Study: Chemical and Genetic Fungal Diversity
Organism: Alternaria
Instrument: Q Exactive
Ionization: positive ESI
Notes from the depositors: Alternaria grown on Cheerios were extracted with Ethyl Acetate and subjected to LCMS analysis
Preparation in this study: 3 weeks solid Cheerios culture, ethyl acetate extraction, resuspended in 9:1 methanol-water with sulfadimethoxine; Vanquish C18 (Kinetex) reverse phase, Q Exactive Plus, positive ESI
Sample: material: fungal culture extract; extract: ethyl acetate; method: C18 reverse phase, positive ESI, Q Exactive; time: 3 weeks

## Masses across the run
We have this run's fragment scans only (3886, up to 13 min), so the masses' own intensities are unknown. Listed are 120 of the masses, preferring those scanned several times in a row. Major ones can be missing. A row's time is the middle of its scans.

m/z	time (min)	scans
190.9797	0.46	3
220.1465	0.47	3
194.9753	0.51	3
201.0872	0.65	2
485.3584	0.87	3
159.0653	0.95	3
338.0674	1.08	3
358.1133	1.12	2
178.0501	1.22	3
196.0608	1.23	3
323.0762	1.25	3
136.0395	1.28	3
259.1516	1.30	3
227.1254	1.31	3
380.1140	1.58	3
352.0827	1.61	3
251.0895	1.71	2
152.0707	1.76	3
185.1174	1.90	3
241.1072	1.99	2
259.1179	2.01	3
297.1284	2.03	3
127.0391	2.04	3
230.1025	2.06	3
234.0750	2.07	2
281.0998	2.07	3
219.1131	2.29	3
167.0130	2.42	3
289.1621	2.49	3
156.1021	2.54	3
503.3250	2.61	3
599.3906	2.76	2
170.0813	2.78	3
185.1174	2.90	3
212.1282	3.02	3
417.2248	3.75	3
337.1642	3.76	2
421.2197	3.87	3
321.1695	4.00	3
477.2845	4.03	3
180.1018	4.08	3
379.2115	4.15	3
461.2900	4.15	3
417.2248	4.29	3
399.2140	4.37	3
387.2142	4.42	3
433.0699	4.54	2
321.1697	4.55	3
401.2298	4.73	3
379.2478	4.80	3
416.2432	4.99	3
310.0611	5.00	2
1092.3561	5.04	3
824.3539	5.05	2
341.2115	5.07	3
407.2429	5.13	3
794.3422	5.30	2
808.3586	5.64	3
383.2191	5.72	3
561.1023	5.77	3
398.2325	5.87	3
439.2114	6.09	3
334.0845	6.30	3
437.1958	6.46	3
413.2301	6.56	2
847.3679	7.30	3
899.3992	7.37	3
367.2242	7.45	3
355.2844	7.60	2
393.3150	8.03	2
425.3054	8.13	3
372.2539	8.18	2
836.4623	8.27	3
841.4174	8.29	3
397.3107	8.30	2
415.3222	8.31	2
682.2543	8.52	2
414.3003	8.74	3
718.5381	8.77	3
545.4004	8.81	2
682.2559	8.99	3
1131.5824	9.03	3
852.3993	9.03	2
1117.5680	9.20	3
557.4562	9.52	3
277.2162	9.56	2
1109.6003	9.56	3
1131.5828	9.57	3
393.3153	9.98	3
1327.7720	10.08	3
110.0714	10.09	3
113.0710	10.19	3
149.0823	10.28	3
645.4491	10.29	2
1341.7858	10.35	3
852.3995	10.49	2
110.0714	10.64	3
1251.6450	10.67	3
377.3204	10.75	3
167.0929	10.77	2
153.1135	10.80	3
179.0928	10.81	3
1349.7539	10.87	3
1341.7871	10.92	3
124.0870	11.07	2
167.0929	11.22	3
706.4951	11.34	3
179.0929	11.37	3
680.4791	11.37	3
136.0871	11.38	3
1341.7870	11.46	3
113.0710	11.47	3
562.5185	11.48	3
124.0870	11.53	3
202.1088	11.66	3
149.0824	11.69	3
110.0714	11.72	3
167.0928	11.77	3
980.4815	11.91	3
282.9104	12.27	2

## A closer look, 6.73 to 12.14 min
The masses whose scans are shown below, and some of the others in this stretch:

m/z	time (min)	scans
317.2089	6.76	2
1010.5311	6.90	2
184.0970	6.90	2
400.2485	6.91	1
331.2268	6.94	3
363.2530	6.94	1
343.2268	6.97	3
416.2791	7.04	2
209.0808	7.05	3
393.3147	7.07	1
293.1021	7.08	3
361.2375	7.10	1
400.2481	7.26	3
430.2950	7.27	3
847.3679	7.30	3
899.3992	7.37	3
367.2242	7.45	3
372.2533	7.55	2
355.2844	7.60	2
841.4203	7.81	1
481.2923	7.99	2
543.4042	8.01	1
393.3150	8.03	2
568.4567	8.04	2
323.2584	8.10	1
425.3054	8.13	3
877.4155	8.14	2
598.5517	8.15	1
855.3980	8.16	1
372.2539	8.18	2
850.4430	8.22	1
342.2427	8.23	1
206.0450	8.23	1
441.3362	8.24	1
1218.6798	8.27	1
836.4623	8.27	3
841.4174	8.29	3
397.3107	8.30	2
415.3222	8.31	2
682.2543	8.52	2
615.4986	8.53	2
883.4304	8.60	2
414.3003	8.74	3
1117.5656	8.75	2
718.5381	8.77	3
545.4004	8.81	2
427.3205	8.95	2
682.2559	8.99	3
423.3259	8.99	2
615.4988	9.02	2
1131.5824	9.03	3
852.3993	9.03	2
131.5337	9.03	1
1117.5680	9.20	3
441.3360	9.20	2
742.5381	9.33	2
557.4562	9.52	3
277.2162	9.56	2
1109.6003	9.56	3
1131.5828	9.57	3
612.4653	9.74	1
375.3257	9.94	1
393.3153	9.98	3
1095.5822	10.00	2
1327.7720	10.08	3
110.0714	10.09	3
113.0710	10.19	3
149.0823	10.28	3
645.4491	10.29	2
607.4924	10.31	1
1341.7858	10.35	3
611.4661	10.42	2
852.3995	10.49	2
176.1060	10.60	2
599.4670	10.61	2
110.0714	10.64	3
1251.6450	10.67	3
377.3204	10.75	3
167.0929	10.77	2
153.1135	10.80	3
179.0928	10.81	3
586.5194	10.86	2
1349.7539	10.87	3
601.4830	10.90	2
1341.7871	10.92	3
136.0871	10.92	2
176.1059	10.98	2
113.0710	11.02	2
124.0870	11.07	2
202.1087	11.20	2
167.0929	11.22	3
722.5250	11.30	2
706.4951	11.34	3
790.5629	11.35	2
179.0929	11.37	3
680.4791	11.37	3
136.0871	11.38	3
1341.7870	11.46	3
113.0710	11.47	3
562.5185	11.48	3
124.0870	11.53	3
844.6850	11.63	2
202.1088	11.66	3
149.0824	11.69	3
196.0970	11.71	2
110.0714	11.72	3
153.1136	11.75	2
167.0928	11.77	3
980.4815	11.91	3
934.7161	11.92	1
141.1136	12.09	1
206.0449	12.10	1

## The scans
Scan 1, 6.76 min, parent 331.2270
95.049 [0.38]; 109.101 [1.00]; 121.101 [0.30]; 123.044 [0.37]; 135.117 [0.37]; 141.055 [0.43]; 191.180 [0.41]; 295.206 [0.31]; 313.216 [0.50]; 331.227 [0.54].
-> The ion is C21H31O3+. Likely class: Prenol lipids.
Peak formulas, by exact mass: 95.049 C6H7O+ | 109.101 C8H13+ | 121.101 C9H13+ | 123.044 C7H7O2+ | 135.117 C10H15+ | 141.055 C7H9O3+ | 191.180 C14H23+ | 295.206 C21H27O+ loss of 2 H2O | 313.216 C21H29O2+ loss of H2O | 331.227 C21H31O3+ precursor

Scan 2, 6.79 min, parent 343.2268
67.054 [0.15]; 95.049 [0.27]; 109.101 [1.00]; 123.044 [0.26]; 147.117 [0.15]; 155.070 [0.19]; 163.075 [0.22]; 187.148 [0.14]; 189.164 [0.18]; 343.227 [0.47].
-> The ion is C22H31O3+. Likely class: Prenol lipids.
Peak formulas, by exact mass: 67.054 C5H7+ | 95.049 C6H7O+ | 109.101 C8H13+ | 123.044 C7H7O2+ | 147.117 C11H15+ | 155.070 C8H11O3+ | 163.075 C10H11O2+ | 187.148 C14H19+ | 189.164 C14H21+ | 343.227 C22H31O3+ precursor

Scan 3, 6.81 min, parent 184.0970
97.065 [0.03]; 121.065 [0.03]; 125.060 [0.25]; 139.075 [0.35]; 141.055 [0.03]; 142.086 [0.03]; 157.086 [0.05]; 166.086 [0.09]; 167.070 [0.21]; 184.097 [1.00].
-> Likely formula C9H13NO3 ([M+H]+, ion C9H14NO3+).
Peak formulas, by exact mass: 97.065 C6H9O+ loss of C3H5NO2 | 121.065 C8H9O+ loss of CH5NO2 | 125.060 C7H9O2+ loss of C2H5NO | 139.075 C8H11O2+ loss of CH3NO | 141.055 C7H9O3+ loss of C2H5N | 142.086 C7H12NO2+ loss of C2H2O | 157.086 C8H13O3+ loss of HCN | 166.086 C9H12NO2+ loss of H2O | 167.070 C9H11O3+ loss of NH3 | 184.097 C9H14NO3+ precursor
Chance of each structure for C9H13NO3 [M+H]+: 0.15 3-Aipta, CC(=O)C1=C(O)C(C(C)C)NC1=O | 0.85 something else

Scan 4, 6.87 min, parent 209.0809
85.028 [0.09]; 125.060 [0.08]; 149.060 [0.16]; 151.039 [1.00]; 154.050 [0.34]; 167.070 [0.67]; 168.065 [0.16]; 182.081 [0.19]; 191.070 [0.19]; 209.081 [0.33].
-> Likely formula C11H12O4 ([M+H]+, ion C11H13O4+).
Peak formulas, by exact mass: 85.028 C4H5O2+ | 125.060 C7H9O2+ loss of C4H4O2 | 149.060 C9H9O2+ loss of C2H4O2 | 151.039 C8H7O3+ loss of C3H6O | 167.070 C9H11O3+ loss of C2H2O | 191.070 C11H11O3+ loss of H2O | 209.081 C11H13O4+ precursor
Chance of each structure for C11H12O4 [M+H]+: 0.08 Cc1cc(O)cc2c1C(=O)CC(C)(O)O2 (in silico) | 0.07 1-(2,4-dihydroxy-6-methylphenyl)butane-1,3-dione, CC(=O)CC(=O)c1c(C)cc(O)cc1O | 0.03 2,5-dihydroxy-2,8-dimethyl-3H-chromen-4-one, Cc1ccc(O)c2c1OC(C)(O)CC2=O | 0.03 2,5-dihydroxy-2,6-dimethyl-3H-chromen-4-one, Cc1ccc2c(c1O)C(=O)CC(C)(O)O2 | 0.79 something else

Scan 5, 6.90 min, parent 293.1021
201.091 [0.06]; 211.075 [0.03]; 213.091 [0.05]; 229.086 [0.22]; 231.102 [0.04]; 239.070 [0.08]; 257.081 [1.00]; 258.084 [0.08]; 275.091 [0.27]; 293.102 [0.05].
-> [M+H]+ of Altenuene (C15H16O6); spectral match. COc1cc(O)c2c(c1)C1=CC(O)C(O)CC1(C)OC2=O Isomers are not excluded.
Peak formulas, by exact mass: 201.091 C13H13O2+ loss of C2H4O4 | 211.075 C14H11O2+ | 213.091 C14H13O2+ loss of CH4O4 | 229.086 C14H13O3+ loss of CH2O2 + H2O | 231.102 C14H15O3+ loss of CH2O3 | 239.070 C15H11O3+ loss of 3 H2O | 257.081 C15H13O4+ loss of 2 H2O | 275.091 C15H15O5+ loss of H2O | 293.102 C15H17O6+ precursor

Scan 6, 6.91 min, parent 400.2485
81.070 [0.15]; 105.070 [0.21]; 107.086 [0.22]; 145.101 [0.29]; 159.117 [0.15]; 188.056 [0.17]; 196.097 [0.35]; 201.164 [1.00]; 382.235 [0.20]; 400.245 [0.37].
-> C24H33NO4, [M+H]+: Altersetin or an isomer (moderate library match). CC=CC=CC1C=CC2CC(C)CCC2C1(C)C(O)=C1C(=O)C(C(C)O)N=C1O The spectrum does not separate it from CC=CC=CC1C=CC2CC(C)CCC2C1(C)C(=O)c1c(O)[nH]c(C(C)O)c1O.
Peak formulas, by exact mass: 81.070 C6H9+ | 105.070 C8H9+ | 107.086 C8H11+ | 145.101 C11H13+ | 159.117 C12H15+ | 196.097 C10H14NO3+ | 201.164 C15H21+ | 400.245 C24H34NO4+ precursor

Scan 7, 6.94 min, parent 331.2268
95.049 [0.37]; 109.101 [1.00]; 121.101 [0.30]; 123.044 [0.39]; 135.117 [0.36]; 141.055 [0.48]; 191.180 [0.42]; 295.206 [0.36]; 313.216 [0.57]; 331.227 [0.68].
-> The ion is C21H31O3+. Likely class: Prenol lipids.
Peak formulas, by exact mass: 95.049 C6H7O+ | 109.101 C8H13+ | 121.101 C9H13+ | 123.044 C7H7O2+ | 135.117 C10H15+ | 141.055 C7H9O3+ | 191.180 C14H23+ | 295.206 C21H27O+ loss of 2 H2O | 313.216 C21H29O2+ loss of H2O | 331.227 C21H31O3+ precursor

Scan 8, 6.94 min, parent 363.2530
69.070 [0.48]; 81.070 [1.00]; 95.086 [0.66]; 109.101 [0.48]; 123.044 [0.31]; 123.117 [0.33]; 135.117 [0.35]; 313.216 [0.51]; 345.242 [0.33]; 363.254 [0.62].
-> The ion is C22H35O4+.
Peak formulas, by exact mass: 69.070 C5H9+ | 81.070 C6H9+ | 95.086 C7H11+ | 109.101 C8H13+ | 123.044 C7H7O2+ | 123.117 C9H15+ | 135.117 C10H15+ | 313.216 C21H29O2+ | 345.242 C22H33O3+ loss of H2O | 363.254 C22H35O4+ precursor

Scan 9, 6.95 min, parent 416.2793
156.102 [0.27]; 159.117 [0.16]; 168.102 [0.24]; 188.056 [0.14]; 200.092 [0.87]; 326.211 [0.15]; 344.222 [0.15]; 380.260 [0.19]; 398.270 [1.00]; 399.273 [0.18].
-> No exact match. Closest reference: a known compound, CCC(C)c1c(O)c(C(=O)C2C3C(C)CC(C)CC3C=CC2C2(C)OC2C)c(O)n1C ([M+H]+ 430.2952), shifted by -14.0157 (-CH2). So [M+H]+ of C25H37NO4. Most simply one CH2 fewer (demethylated form or lower homolog), position undetermined. The formula is firmer than the structure.
Peak formulas, by exact mass: 156.102 C8H14NO2+ | 159.117 C12H15+ | 168.102 C9H14NO2+ | 200.092 C9H14NO4+ | 326.211 C21H28NO2+ loss of C4H10O2 | 344.222 C21H30NO3+ loss of C4H8O | 380.260 C25H34NO2+ loss of 2 H2O | 398.270 C25H36NO3+ loss of H2O

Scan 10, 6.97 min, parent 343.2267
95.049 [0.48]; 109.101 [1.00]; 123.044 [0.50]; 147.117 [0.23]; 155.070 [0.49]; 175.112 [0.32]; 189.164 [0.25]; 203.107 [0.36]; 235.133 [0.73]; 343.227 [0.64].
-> The ion is C22H31O3+.
Peak formulas, by exact mass: 95.049 C6H7O+ | 109.101 C8H13+ | 123.044 C7H7O2+ | 147.117 C11H15+ | 155.070 C8H11O3+ | 175.112 C12H15O+ | 189.164 C14H21+ | 203.107 C13H15O2+ | 235.133 C14H19O3+ | 343.227 C22H31O3+ precursor

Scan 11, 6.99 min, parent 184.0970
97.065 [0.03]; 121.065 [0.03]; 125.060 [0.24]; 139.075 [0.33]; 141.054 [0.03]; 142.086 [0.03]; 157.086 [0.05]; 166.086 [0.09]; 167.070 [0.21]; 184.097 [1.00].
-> Likely formula C9H13NO3 ([M+H]+, ion C9H14NO3+).
Peak formulas, by exact mass: 97.065 C6H9O+ loss of C3H5NO2 | 121.065 C8H9O+ loss of CH5NO2 | 125.060 C7H9O2+ loss of C2H5NO | 139.075 C8H11O2+ loss of CH3NO | 141.054 C7H9O3+ loss of C2H5N | 142.086 C7H12NO2+ loss of C2H2O | 157.086 C8H13O3+ loss of HCN | 166.086 C9H12NO2+ loss of H2O | 167.070 C9H11O3+ loss of NH3 | 184.097 C9H14NO3+ precursor
Chance of each structure for C9H13NO3 [M+H]+: 0.15 3-Aipta, CC(=O)C1=C(O)C(C(C)C)NC1=O | 0.85 something else

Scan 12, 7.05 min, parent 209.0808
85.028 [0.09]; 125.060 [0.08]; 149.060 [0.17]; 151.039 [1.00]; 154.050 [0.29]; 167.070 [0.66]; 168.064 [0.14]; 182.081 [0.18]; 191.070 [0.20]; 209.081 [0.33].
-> Likely formula C11H12O4 ([M+H]+, ion C11H13O4+).
Peak formulas, by exact mass: 85.028 C4H5O2+ | 125.060 C7H9O2+ loss of C4H4O2 | 149.060 C9H9O2+ loss of C2H4O2 | 151.039 C8H7O3+ loss of C3H6O | 167.070 C9H11O3+ loss of C2H2O | 191.070 C11H11O3+ loss of H2O | 209.081 C11H13O4+ precursor
Chance of each structure for C11H12O4 [M+H]+: 0.08 Cc1cc(O)cc2c1C(=O)CC(C)(O)O2 (in silico) | 0.07 1-(2,4-dihydroxy-6-methylphenyl)butane-1,3-dione, CC(=O)CC(=O)c1c(C)cc(O)cc1O | 0.03 2,5-dihydroxy-2,8-dimethyl-3H-chromen-4-one, Cc1ccc(O)c2c1OC(C)(O)CC2=O | 0.03 2,5-dihydroxy-2,6-dimethyl-3H-chromen-4-one, Cc1ccc2c(c1O)C(=O)CC(C)(O)O2 | 0.79 something else

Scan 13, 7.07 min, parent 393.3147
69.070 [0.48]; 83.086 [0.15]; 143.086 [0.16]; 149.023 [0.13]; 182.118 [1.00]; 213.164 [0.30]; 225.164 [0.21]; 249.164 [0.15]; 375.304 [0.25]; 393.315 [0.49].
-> The ion is C28H41O+.
Peak formulas, by exact mass: 69.070 C5H9+ | 83.086 C6H11+ | 143.086 C11H11+ | 213.164 C16H21+ | 225.164 C17H21+ | 249.164 C19H21+ | 375.304 C28H39+ loss of H2O | 393.315 C28H41O+ precursor

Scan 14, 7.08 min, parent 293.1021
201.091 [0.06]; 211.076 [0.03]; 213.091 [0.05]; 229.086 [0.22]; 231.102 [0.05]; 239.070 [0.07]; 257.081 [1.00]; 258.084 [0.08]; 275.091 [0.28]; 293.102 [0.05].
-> Neutral formula C15H16O6 ([M+H]+); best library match Altenuene, SMILES C1=C2c3cc(OC)cc(O)c3C(=O)OC2(C)CC(O)C1O. Stereochemistry is not determined.
Peak formulas, by exact mass: 201.091 C13H13O2+ loss of C2H4O4 | 211.076 C14H11O2+ | 213.091 C14H13O2+ loss of CH4O4 | 229.086 C14H13O3+ loss of CH2O2 + H2O | 231.102 C14H15O3+ loss of CH2O3 | 239.070 C15H11O3+ loss of 3 H2O | 257.081 C15H13O4+ loss of 2 H2O | 275.091 C15H15O5+ loss of H2O | 293.102 C15H17O6+ precursor

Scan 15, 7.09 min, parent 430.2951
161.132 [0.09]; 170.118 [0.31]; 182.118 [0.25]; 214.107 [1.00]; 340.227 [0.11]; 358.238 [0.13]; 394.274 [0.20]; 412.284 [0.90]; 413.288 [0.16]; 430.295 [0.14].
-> [M+H]+ of C26H39NO4; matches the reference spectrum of CCC(C)c1c(O)c(C(=O)C2C3C(C)CC(C)CC3C=CC2C2(C)OC2C)c(O)n1C.
Peak formulas, by exact mass: 161.132 C12H17+ | 170.118 C9H16NO2+ (*c1c(O)c(C(C)CC)n(C)c1O) | 182.118 C10H16NO2+ | 214.107 C10H16NO4+ | 340.227 C22H30NO2+ loss of C4H10O2 | 358.238 C22H32NO3+ (*C1C=CC2CC(C)CC(C)C2C1C(=O)c1c(O)c(C(C)CC)n(C)c1O) | 394.274 C26H36NO2+ loss of 2 H2O | 412.284 C26H38NO3+ loss of H2O | 430.295 C26H40NO4+ precursor

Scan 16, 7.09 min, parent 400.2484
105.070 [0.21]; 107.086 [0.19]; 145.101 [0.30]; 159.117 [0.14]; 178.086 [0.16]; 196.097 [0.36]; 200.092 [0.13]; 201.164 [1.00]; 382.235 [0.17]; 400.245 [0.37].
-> C24H33NO4, [M+H]+: Altersetin or an isomer (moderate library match). CC=CC=CC1C=CC2CC(C)CCC2C1(C)C(O)=C1C(=O)C(C(C)O)N=C1O Could also be CC=CC=CC1C=CC2CC(C)CCC2C1(C)C(=O)c1c(O)[nH]c(C(C)O)c1O.
Peak formulas, by exact mass: 105.070 C8H9+ | 107.086 C8H11+ | 145.101 C11H13+ | 159.117 C12H15+ | 178.086 C10H12NO2+ | 196.097 C10H14NO3+ | 201.164 C15H21+ | 400.245 C24H34NO4+ precursor

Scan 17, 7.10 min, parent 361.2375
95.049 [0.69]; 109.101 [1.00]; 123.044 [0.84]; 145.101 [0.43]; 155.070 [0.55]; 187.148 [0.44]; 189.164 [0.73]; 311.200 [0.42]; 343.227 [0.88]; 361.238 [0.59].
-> The ion is C22H33O4+. Likely class: Prenol lipids.
Peak formulas, by exact mass: 95.049 C6H7O+ | 109.101 C8H13+ | 123.044 C7H7O2+ | 145.101 C11H13+ | 155.070 C8H11O3+ | 187.148 C14H19+ | 189.164 C14H21+ | 311.200 C21H27O2+ | 343.227 C22H31O3+ loss of H2O | 361.238 C22H33O4+ precursor

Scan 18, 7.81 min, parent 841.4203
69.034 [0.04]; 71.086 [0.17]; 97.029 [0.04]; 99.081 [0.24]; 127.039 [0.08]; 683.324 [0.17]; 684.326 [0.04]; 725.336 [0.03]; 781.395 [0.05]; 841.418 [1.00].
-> Ion formula probably C40H66NaO17+.
Peak formulas, by exact mass: 69.034 C4H5O+ | 71.086 C5H11+ | 97.029 C5H5O2+ | 99.081 C6H11O+ | 127.039 C6H7O3+ | 683.324 C32H52NaO14+ | 725.336 C34H54NaO15+ | 841.418 C40H66NaO17+ precursor

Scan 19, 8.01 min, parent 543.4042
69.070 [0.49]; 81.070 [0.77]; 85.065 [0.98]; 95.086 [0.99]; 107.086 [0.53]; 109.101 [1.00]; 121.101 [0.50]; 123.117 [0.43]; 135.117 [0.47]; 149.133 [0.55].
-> The ion is C34H55O5+.
Peak formulas, by exact mass: 69.070 C5H9+ | 81.070 C6H9+ | 85.065 C5H9O+ | 95.086 C7H11+ | 107.086 C8H11+ | 109.101 C8H13+ | 121.101 C9H13+ | 123.117 C9H15+ | 135.117 C10H15+ | 149.133 C11H17+

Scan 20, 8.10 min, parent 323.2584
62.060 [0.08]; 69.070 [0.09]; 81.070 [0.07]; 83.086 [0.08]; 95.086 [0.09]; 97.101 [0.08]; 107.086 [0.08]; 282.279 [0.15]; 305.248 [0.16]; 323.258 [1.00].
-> The ion is C20H35O3+.
Peak formulas, by exact mass: 69.070 C5H9+ | 81.070 C6H9+ | 83.086 C6H11+ | 95.086 C7H11+ | 97.101 C7H13+ | 107.086 C8H11+ | 305.248 C20H33O2+ loss of H2O | 323.258 C20H35O3+ precursor

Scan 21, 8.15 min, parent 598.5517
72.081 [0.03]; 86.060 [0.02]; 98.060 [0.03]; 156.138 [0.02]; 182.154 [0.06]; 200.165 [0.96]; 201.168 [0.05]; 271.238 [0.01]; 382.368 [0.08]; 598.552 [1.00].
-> Ion formula probably C35H72N3O4+.
Peak formulas, by exact mass: 182.154 C11H20NO+ | 200.165 C11H22NO2+ | 382.368 C24H48NO2+ | 598.552 C35H72N3O4+ precursor

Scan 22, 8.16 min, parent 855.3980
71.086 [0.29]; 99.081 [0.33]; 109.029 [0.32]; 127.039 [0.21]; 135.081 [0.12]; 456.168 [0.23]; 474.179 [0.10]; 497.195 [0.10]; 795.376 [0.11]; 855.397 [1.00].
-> Neutral losses: C2H4O2 to 795.376. Low-mass fragments fit 135.081 C9H11O+, 127.039 C6H7O3+, 109.029 C6H5O2+, 99.081 C6H11O+, 71.086 C5H11+.

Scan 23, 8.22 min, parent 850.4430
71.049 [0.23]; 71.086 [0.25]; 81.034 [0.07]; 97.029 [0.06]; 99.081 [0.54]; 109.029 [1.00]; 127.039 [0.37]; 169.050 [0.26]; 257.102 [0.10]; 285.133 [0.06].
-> Ion formula probably C40H68NO18+.
Peak formulas, by exact mass: 71.049 C4H7O+ | 71.086 C5H11+ | 81.034 C5H5O+ | 97.029 C5H5O2+ | 99.081 C6H11O+ | 109.029 C6H5O2+ | 127.039 C6H7O3+ | 169.050 C8H9O4+ | 257.102 C12H17O6+ | 285.133 C14H21O6+

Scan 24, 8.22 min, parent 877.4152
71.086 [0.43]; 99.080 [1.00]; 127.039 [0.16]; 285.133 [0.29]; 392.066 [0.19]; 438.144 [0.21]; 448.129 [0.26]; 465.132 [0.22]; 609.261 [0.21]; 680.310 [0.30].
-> Low-mass fragments fit 127.039 C6H7O3+, 99.080 C6H11O+, 71.086 C5H11+.

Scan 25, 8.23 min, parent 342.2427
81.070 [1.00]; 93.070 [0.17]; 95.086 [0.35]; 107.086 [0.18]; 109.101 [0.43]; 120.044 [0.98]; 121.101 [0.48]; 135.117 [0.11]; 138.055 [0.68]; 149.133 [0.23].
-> Tentatively CC(C)=CCCC(C)=CCCC(C)=CCOC(=O)c1ccccc1N or a related isomer (C22H31NO2, [M+H]+).
Peak formulas, by exact mass: 81.070 C6H9+ | 93.070 C7H9+ | 95.086 C7H11+ | 107.086 C8H11+ | 109.101 C8H13+ | 120.044 C7H6NO+ | 121.101 C9H13+ | 135.117 C10H15+ | 138.055 C7H8NO2+ | 149.133 C11H17+
Chance of each structure for C22H31NO2 [M+H]+: 0.37 CC(C)=CCCC(C)=CCCC(C)=CCOC(=O)c1ccccc1N | 0.06 CC(C)=CCCC(C)=CCCC(C)=CCNc1ccccc1C(=O)O | 0.04 CC(C)=CCCC(C)=CCCC(C)=CCNc1ccc(C(=O)O)cc1 | 0.53 something else

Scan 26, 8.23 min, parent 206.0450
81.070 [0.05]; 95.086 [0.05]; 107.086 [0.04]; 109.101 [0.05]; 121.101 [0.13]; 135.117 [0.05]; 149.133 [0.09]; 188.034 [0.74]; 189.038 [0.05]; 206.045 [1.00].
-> Ion formula probably C10H8NO4+.
Peak formulas, by exact mass: 188.034 C10H6NO3+ loss of H2O | 206.045 C10H8NO4+ precursor

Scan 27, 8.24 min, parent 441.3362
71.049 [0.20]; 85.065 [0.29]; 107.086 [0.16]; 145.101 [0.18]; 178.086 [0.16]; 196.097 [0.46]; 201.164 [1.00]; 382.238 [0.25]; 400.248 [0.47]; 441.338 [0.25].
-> The ion is C29H45O3+. A better scan would help confirm this.
Peak formulas, by exact mass: 71.049 C4H7O+ | 85.065 C5H9O+ | 107.086 C8H11+ | 145.101 C11H13+ | 201.164 C15H21+ | 441.338 C29H45O3+ precursor

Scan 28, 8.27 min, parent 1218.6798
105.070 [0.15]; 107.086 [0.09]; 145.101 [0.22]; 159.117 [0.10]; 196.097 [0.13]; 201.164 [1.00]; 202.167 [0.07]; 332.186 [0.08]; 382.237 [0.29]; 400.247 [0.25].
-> Low-mass fragments fit 159.117 C12H15+, 145.101 C11H13+, 107.086 C8H11+, 105.070 C8H9+.

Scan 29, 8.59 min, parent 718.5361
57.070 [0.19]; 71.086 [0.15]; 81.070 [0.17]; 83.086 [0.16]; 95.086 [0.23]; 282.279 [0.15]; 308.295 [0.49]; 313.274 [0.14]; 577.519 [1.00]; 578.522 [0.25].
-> The ion is C39H77NO8P+.
Peak formulas, by exact mass: 57.070 C4H9+ | 71.086 C5H11+ | 81.070 C6H9+ | 83.086 C6H11+ | 95.086 C7H11+ | 282.279 C18H36NO+ | 308.295 C20H38NO+ | 313.274 C19H37O3+ | 577.519 C37H69O4+

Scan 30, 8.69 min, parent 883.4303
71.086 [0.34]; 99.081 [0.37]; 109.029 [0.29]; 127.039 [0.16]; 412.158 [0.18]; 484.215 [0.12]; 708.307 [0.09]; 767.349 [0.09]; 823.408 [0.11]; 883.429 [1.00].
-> Likely formula C42H68O18 ([M+Na]+, ion C42H68NaO18+).
Peak formulas, by exact mass: 71.086 C5H11+ | 99.081 C6H11O+ | 109.029 C6H5O2+ | 127.039 C6H7O3+ | 767.349 C36H56NaO16+ | 823.408 C40H64NaO16+ loss of C2H4O2 | 883.429 C42H68NaO18+ precursor

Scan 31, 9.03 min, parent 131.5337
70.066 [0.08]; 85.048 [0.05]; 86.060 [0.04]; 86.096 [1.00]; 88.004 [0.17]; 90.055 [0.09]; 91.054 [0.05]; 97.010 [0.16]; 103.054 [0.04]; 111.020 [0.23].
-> Unassigned.

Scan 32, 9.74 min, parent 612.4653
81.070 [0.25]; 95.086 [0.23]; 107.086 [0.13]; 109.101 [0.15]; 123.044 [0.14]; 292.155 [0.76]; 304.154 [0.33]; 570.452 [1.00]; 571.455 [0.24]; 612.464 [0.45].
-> Ion formula probably C38H62NO5+.
Peak formulas, by exact mass: 81.070 C6H9+ | 95.086 C7H11+ | 107.086 C8H11+ | 109.101 C8H13+ | 123.044 C7H7O2+ | 292.155 C16H22NO4+ | 304.154 C17H22NO4+ | 570.452 C36H60NO4+ loss of C2H2O | 612.464 C38H62NO5+ precursor

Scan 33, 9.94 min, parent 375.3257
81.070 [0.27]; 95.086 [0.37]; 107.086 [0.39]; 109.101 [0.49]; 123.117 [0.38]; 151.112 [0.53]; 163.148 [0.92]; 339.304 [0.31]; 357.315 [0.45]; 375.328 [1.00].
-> Likely formula C25H42O2 ([M+H]+, ion C25H43O2+).
Peak formulas, by exact mass: 81.070 C6H9+ | 95.086 C7H11+ | 107.086 C8H11+ | 109.101 C8H13+ | 123.117 C9H15+ | 151.112 C10H15O+ | 163.148 C12H19+ | 339.304 C25H39+ loss of 2 H2O | 357.315 C25H41O+ loss of H2O | 375.328 C25H43O2+ precursor

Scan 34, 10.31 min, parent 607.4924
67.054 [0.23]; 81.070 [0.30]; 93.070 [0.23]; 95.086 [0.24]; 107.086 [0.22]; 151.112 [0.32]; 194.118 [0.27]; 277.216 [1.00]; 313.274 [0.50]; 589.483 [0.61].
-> Ion formula probably C37H67O6+.
Peak formulas, by exact mass: 67.054 C5H7+ | 81.070 C6H9+ | 93.070 C7H9+ | 95.086 C7H11+ | 107.086 C8H11+ | 151.112 C10H15O+ | 277.216 C18H29O2+ | 313.274 C19H37O3+ | 589.483 C37H65O5+ loss of H2O

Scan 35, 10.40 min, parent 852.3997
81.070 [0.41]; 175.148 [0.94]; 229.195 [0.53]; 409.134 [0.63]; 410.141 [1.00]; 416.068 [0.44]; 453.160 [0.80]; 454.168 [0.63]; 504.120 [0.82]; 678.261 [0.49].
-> Low-mass fragments fit 81.070 C6H9+.

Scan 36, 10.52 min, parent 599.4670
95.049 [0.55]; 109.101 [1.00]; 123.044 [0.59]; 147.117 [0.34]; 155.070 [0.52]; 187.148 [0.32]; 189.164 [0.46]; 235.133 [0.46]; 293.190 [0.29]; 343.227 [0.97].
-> Ion formula probably C38H63O5+.
Peak formulas, by exact mass: 95.049 C6H7O+ | 109.101 C8H13+ | 123.044 C7H7O2+ | 147.117 C11H15+ | 155.070 C8H11O3+ | 187.148 C14H19+ | 189.164 C14H21+ | 235.133 C14H19O3+ | 293.190 C21H25O+ | 343.227 C22H31O3+

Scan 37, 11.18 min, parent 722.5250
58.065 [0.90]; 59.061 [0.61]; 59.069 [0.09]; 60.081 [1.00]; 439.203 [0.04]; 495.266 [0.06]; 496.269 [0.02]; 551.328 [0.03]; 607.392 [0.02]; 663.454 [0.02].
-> Low-mass fragments fit 60.081 C3H10N+, 59.061 C2H7N2+, 58.065 C3H8N+. Candidate ion formulas, none certain: C47H68N3O3+, score 0.18.

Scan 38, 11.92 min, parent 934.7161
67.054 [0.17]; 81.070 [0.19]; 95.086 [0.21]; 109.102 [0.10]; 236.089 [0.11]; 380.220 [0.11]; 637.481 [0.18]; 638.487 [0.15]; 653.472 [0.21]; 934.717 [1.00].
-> Ion formula probably C51H100NO13+.
Peak formulas, by exact mass: 67.054 C5H7+ | 81.070 C6H9+ | 95.086 C7H11+ | 109.102 C8H13+ | 380.220 C21H32O6+• | 934.717 C51H100NO13+ precursor

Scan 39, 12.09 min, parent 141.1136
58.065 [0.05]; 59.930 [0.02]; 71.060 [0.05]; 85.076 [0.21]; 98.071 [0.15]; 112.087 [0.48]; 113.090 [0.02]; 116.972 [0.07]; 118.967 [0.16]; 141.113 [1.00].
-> Likely Methenamine, C1N2CN3CN1CN(C2)C3 (C6H12N4, [M+H]+).
Peak formulas, by exact mass: 58.065 C3H8N+ loss of C3H5N3 | 71.060 C3H7N2+ loss of C3H6N2 | 85.076 C4H9N2+ loss of C2H4N2 | 98.071 C4H8N3+ loss of C2H5N | 112.087 C5H10N3+ loss of CH3N | 141.113 C6H13N4+ precursor
Chance of each structure for C6H12N4 [M+H]+: 0.86 Methenamine, C1N2CN3CN1CN(C2)C3 | 0.14 something else

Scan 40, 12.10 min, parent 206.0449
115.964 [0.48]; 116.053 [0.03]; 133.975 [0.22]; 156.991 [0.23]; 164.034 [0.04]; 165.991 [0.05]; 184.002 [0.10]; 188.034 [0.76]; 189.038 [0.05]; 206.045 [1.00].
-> Ion formula probably C10H8NO4+.

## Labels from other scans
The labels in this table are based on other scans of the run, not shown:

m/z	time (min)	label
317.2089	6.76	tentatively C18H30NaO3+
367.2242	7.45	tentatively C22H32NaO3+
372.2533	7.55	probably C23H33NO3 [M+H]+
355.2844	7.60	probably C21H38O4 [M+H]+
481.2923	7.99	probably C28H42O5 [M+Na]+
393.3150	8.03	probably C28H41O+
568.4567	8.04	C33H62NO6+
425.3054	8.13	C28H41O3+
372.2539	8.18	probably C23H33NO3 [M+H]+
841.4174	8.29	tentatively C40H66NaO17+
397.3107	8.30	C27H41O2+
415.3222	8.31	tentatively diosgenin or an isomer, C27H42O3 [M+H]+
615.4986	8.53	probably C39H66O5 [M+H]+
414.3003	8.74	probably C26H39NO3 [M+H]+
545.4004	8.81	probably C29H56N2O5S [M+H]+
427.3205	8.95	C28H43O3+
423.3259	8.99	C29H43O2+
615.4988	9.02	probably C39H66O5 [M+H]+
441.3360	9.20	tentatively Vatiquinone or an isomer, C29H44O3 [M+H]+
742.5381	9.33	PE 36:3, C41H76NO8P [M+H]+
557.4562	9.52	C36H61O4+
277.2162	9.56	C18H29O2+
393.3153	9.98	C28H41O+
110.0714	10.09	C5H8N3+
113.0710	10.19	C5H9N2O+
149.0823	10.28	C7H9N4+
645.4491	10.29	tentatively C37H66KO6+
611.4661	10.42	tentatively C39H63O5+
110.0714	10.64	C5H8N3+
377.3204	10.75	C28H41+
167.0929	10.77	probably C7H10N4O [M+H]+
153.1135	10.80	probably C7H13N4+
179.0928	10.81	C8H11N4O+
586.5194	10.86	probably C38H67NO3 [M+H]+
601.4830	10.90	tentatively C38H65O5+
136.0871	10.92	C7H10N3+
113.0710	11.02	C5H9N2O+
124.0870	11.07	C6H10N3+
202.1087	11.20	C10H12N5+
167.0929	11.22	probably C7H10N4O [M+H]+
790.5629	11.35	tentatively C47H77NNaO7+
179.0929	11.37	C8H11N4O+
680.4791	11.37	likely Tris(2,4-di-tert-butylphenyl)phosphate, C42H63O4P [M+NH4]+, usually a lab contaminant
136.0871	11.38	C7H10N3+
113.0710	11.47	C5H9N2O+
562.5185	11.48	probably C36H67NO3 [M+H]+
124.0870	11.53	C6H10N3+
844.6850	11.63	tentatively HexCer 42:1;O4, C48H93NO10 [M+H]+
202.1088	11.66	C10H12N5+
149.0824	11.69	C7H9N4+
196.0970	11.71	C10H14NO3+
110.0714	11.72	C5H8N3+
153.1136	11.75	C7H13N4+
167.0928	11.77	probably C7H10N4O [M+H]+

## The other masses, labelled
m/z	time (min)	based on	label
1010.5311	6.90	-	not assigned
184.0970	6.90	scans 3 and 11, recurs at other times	probably C9H13NO3 [M+H]+ (perhaps background, or a peak's tail)
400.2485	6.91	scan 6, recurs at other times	tentatively Altersetin or an isomer, C24H33NO4 [M+H]+ (perhaps background, or a peak's tail)
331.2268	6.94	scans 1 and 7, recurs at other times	C21H31O3+ (perhaps background, or a peak's tail)
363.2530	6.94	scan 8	C22H35O4+
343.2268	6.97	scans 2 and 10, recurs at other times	C22H31O3+ (perhaps background, or a peak's tail)
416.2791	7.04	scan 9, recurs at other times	probably C25H37NO4 [M+H]+ (perhaps background, or a peak's tail)
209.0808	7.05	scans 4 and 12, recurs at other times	probably C11H12O4 [M+H]+ (perhaps background, or a peak's tail)
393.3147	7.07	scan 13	C28H41O+
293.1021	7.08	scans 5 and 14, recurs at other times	putatively Altenuene, C15H16O6 [M+H]+ (perhaps background, or a peak's tail)
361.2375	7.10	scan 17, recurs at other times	C22H33O4+ (perhaps background, or a peak's tail)
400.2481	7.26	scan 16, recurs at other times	tentatively Altersetin or an isomer, C24H33NO4 [M+H]+ (perhaps background, or a peak's tail)
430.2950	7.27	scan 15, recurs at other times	putatively CCC(C)c1c(O)c(C(=O)C2C3C(C)CC(C)CC3C=CC2C2(C)OC2C)c(O)n1C, C26H39NO4 [M+H]+ (perhaps background, or a peak's tail)
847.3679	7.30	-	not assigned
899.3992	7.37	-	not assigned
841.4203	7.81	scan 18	tentatively C40H66NaO17+
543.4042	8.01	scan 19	C34H55O5+
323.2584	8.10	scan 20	C20H35O3+
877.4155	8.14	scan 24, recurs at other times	not assigned (perhaps background, or a peak's tail)
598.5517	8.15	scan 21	tentatively C35H72N3O4+
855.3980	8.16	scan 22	not assigned
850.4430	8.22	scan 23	tentatively C40H68NO18+
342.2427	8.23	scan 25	tentatively CC(C)=CCCC(C)=CCCC(C)=CCOC(=O)c1ccccc1N or an isomer, C22H31NO2 [M+H]+
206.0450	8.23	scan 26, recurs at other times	tentatively C10H8NO4+ (perhaps background, or a peak's tail)
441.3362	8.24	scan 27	probably C29H45O3+
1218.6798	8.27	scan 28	not assigned
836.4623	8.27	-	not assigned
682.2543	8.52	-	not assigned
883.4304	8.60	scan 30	probably C42H68O18 [M+Na]+
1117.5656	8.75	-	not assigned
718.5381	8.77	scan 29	C39H77NO8P+
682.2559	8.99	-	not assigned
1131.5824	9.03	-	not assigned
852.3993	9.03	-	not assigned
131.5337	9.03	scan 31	not assigned
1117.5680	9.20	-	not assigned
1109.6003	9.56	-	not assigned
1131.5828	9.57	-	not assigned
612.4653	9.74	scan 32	tentatively C38H62NO5+
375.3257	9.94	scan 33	probably C25H42O2 [M+H]+
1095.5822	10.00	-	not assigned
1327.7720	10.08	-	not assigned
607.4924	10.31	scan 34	tentatively C37H67O6+
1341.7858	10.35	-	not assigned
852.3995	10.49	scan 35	not assigned
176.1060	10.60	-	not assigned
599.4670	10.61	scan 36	tentatively C38H63O5+
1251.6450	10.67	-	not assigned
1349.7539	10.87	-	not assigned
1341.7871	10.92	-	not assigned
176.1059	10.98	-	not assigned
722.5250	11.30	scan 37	not assigned
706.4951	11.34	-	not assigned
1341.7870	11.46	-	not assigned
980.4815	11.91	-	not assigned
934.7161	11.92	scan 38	tentatively C51H100NO13+
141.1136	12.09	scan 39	likely Methenamine, C6H12N4 [M+H]+, usually a lab contaminant
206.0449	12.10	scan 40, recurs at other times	tentatively C10H8NO4+ (perhaps background, or a peak's tail)